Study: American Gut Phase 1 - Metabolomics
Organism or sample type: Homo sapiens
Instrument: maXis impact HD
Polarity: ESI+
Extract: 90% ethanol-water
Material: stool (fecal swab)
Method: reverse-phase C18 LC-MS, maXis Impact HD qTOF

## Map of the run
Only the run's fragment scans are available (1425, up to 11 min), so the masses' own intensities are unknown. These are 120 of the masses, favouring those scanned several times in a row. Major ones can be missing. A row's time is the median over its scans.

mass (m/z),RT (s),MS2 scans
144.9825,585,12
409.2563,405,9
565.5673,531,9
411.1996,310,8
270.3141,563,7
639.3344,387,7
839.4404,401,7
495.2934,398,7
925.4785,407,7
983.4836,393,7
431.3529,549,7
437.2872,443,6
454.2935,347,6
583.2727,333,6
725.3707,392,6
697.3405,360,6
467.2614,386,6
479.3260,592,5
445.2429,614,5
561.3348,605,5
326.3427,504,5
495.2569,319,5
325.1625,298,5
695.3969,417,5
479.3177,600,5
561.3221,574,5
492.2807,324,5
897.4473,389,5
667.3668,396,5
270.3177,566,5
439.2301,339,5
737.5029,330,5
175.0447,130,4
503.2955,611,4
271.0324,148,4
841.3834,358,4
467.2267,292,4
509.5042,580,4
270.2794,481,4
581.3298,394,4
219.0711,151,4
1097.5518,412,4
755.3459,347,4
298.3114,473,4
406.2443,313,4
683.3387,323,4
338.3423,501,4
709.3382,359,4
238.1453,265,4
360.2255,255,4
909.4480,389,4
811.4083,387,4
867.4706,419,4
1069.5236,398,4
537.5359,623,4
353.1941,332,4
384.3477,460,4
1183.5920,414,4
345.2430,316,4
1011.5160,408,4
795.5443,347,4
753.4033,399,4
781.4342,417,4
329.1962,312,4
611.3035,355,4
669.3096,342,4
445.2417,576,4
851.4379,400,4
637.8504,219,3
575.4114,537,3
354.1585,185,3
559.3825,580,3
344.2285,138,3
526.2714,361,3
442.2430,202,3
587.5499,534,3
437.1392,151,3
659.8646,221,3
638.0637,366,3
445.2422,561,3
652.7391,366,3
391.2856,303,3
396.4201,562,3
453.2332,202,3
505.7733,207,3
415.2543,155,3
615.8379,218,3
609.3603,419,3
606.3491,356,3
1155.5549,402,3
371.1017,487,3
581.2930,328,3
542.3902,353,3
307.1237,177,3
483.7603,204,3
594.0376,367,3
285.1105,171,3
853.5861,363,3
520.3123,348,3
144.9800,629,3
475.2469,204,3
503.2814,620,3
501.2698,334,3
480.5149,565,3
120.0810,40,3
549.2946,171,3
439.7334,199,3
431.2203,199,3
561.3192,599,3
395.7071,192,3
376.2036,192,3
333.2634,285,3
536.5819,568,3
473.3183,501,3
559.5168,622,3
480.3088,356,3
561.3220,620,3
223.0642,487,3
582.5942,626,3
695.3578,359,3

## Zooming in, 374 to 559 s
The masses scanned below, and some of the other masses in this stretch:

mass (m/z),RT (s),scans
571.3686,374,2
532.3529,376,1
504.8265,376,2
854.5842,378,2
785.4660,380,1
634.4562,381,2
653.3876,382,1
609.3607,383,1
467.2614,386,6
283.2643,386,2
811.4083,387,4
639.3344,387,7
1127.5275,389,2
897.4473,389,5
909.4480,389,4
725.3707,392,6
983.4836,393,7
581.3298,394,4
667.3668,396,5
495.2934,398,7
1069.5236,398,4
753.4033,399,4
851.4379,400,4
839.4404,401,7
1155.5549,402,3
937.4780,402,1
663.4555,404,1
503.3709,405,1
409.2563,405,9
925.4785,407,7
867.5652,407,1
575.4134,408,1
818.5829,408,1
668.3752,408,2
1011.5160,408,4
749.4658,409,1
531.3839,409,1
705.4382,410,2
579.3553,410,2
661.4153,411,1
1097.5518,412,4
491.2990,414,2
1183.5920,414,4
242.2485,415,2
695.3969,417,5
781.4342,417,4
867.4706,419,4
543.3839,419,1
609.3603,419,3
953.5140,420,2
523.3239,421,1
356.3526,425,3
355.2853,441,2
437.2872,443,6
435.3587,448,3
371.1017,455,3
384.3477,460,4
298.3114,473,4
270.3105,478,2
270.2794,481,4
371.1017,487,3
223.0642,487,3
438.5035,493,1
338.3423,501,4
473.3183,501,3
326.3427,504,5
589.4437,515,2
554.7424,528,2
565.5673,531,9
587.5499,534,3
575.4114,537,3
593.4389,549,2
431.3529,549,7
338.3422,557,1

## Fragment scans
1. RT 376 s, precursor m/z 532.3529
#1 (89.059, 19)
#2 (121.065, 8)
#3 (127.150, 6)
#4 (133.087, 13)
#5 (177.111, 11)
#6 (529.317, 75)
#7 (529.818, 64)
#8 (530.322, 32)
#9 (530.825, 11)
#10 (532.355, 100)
Small ions: 133.087 C6H13O3+, 89.059 C4H9O2+. Often a marker: 133.087 (polyethylene glycol unit), 89.059 (polyethylene glycol unit); isomers are possible.

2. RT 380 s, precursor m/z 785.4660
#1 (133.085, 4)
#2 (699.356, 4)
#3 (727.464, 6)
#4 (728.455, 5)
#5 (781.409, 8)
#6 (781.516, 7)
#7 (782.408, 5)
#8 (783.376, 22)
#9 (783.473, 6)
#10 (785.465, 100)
No annotation.

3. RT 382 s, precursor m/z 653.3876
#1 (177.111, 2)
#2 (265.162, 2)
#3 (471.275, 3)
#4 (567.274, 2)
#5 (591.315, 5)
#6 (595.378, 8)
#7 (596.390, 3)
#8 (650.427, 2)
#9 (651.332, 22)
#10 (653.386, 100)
Ion formula probably C33H58NaO11+. This ion alone may not settle the call.

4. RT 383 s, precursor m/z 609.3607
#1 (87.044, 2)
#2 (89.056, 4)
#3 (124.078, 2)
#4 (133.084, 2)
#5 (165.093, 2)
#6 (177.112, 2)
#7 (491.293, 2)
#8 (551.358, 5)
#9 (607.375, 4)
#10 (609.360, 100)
Ion formula probably C31H54NaO10+. A better scan would help confirm this.

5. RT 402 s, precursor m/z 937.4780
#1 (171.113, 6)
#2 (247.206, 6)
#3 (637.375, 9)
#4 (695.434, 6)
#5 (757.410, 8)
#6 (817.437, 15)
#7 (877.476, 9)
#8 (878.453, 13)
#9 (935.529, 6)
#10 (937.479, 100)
Ion formula probably C46H74NaO18+. A better scan would help confirm this.

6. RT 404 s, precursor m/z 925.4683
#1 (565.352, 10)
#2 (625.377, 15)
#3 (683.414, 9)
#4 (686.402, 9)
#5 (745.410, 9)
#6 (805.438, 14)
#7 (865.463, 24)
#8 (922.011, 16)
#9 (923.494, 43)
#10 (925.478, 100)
Unassigned.

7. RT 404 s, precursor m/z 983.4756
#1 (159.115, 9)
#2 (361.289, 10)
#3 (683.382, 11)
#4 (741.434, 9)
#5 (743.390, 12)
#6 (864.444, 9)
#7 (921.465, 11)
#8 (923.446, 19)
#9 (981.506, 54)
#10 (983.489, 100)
Ion formula probably C47H76NaO20+. A better scan would help confirm this.

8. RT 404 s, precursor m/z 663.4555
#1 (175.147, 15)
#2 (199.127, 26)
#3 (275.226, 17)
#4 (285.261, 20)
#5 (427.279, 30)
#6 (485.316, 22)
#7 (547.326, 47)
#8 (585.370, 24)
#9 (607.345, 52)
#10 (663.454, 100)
Ion formula probably C40H64NaO6+. A better scan would help confirm this. Much of the strong signal is not assigned to this ion.

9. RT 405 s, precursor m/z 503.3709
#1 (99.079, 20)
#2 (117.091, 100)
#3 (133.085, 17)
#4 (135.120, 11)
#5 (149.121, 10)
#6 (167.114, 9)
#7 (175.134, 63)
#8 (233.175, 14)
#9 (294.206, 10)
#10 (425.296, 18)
Ion formula probably C31H51O5+. A better scan would help confirm this.
Fragment ions:
- m/z 117.091 C6H13O2+
- m/z 233.175 C12H25O4+

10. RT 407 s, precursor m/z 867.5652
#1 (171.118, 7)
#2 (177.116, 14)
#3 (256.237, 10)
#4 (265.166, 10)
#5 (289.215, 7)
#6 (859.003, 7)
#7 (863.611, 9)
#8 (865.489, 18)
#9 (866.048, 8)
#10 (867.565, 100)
Ion formula probably C42H84NaO16+. This ion alone may not settle the call.

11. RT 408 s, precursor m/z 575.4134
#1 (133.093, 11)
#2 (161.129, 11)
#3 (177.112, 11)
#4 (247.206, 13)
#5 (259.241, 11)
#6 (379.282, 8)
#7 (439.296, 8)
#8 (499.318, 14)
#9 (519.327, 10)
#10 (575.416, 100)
Composition C29H60NaO9+; not identified further. This ion alone may not settle the call.

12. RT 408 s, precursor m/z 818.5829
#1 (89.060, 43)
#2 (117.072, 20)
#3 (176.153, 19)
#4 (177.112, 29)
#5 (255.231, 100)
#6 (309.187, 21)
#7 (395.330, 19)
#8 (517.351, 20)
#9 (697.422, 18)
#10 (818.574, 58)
Small ions: 89.060 C4H9O2+. Often a marker: 89.060 (polyethylene glycol unit); isomers are possible.

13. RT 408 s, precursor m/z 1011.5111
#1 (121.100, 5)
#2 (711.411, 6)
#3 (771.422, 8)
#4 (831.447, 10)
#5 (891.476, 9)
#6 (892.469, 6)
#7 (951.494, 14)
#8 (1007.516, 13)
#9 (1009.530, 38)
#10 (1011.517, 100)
Ion formula probably C49H80NaO20+. A better scan would help confirm this.
Fragment ions:
- m/z 121.100 C9H13+
- m/z 771.422 C32H67O20+
- m/z 831.447 C43H68NaO14+ (loss of C6H12O6)
- m/z 891.476 C47H71O16+
- m/z 892.469 C43H72O19+•
- m/z 1011.517 precursor

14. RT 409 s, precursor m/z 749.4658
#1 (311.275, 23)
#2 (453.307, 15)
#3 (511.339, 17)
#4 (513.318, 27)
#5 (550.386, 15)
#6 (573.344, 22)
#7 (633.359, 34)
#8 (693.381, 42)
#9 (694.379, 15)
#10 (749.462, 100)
Ion formula probably C36H70NaO14+. This ion alone may not settle the call.

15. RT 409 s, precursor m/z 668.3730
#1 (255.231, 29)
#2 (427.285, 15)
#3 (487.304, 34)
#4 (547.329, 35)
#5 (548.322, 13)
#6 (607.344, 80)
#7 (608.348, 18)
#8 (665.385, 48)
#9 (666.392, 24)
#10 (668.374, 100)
No confident match or formula.

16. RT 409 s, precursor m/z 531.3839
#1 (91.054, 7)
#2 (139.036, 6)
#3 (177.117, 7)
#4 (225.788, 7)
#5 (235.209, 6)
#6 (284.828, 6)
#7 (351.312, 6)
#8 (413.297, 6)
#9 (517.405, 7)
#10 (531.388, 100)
Ion formula probably C27H56NaO8+. This ion alone may not settle the call.

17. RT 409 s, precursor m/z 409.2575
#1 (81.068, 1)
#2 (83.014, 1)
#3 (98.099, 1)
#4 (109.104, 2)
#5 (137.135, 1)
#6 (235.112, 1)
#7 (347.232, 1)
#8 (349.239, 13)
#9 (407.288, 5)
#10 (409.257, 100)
Ion formula probably C23H37O6+. A better scan would help confirm this.

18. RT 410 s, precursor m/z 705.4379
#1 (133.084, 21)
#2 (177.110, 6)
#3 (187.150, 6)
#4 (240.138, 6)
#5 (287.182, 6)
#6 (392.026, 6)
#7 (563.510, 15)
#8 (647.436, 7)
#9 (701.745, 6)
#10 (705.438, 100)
Composition C34H66NaO13+; not identified further. A better scan would help confirm this.

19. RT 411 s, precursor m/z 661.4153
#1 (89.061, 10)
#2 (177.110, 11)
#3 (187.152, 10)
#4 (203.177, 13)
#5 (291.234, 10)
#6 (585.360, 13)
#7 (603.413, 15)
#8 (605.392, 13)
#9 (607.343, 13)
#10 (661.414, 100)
Composition C32H62NaO12+; not identified further. A better scan would help confirm this.

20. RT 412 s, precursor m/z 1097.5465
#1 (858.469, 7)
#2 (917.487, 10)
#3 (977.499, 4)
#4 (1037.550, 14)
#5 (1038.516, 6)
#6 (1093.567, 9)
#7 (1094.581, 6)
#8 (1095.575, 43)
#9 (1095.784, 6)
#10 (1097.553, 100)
Ion formula probably C53H86NaO22+. A better scan would help confirm this.

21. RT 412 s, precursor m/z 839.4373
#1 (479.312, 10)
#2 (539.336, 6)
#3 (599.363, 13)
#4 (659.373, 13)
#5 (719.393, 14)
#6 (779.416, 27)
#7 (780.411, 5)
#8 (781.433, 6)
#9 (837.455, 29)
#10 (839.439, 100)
Ion formula probably C41H68NaO16+. A better scan would help confirm this.
Fragment ions:
- m/z 479.312 C29H44NaO4+
- m/z 539.336 C31H48NaO6+
- m/z 599.363 C28H55O13+
- m/z 659.373 C35H56NaO10+ (loss of C6H12O6)
- m/z 719.393 C37H60NaO12+ (loss of C4H8O4)
- m/z 779.416 C39H64NaO14+ (loss of C2H4O2)
- m/z 839.439 precursor

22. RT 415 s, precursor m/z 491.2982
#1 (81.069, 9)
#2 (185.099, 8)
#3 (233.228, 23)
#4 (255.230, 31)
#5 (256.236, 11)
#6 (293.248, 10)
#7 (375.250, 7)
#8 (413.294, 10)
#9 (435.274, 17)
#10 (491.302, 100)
Small ions: 81.069 C6H9+.

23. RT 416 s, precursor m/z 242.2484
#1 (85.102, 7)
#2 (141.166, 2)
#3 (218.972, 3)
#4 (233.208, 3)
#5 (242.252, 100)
Composition C15H32NO+; not identified further. A better scan would help confirm this.

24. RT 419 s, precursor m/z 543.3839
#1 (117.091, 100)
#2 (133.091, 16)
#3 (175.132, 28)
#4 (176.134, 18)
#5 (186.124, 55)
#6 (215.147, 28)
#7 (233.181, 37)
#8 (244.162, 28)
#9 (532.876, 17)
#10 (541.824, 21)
Small ions: 117.091 C6H13O2+.

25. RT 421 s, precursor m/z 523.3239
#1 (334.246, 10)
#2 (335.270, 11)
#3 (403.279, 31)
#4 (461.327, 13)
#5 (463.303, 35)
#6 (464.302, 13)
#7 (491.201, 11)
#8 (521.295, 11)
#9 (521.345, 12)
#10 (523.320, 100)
C27H48NaO8+; most likely C27H48O8 as [M+Na]+. No structure assigned.

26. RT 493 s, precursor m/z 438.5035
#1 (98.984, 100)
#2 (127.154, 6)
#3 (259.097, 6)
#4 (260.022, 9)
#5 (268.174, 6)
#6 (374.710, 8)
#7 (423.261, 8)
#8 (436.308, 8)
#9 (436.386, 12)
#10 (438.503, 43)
Likely inorganic or metal-containing ion.

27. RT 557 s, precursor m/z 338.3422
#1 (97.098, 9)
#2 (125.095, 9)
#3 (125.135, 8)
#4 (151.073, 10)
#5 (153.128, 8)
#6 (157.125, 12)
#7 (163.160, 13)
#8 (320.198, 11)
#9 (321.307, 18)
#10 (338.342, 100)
Ion formula probably C22H44NO+. A better scan would help confirm this.

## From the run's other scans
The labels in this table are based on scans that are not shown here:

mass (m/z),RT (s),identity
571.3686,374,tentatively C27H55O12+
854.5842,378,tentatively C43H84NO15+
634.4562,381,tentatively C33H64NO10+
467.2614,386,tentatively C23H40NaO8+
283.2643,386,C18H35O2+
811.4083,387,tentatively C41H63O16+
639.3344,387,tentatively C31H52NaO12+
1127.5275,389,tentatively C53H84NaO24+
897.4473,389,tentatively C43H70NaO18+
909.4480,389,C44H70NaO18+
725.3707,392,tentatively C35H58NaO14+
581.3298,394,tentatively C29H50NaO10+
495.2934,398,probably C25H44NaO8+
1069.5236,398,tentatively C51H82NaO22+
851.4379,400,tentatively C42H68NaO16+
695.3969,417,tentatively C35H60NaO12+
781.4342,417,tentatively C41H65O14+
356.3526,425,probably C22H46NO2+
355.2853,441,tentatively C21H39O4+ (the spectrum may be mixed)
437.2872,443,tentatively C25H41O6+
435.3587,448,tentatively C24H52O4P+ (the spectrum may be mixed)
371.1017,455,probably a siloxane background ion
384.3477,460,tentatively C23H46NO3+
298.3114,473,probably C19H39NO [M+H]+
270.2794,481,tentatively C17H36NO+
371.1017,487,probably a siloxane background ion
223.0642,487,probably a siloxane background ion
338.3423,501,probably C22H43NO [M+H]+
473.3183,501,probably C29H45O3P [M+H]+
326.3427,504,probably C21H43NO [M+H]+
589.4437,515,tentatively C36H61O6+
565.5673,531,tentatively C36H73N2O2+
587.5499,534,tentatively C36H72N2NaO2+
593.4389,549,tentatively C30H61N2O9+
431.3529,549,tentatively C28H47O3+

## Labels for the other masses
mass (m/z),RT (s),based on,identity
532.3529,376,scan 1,unassigned
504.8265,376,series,"likely an ethoxylated polymer, one of a series 44.026 Da apart in neutral mass"
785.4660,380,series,"likely an ethoxylated polymer, one of a series 44.026 Da apart in neutral mass"
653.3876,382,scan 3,"tentatively C33H58NaO11+, in a PEG-type series, so probably a contaminant"
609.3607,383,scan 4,"tentatively C31H54NaO10+, in a PEG-type series, so probably a contaminant"
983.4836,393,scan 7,tentatively C47H76NaO20+
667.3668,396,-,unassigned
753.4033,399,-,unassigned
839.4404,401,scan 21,tentatively C41H68NaO16+
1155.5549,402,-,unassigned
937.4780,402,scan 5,tentatively C46H74NaO18+
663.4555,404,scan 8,tentatively C40H64NaO6+ (the spectrum may be mixed)
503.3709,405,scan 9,tentatively C31H51O5+
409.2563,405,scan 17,tentatively C23H37O6+
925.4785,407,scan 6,unassigned
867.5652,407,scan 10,tentatively C42H84NaO16+
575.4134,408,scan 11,probably C29H60NaO9+
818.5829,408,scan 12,unassigned
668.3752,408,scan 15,unassigned
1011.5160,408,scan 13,tentatively C49H80NaO20+
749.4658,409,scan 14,tentatively C36H70NaO14+
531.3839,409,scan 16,tentatively C27H56NaO8+
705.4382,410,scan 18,probably C34H66NaO13+
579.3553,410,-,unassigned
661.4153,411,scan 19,probably C32H62NaO12+
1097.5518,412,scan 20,tentatively C53H86NaO22+
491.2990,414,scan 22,unassigned
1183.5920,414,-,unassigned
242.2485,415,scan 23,probably C15H32NO+
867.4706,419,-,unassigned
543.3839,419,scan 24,unassigned
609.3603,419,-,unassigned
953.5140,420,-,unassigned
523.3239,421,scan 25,probably C27H48O8 [M+Na]+
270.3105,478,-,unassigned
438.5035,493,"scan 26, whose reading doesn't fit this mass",unassigned
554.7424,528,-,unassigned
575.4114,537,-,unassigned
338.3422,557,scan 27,tentatively C22H44NO+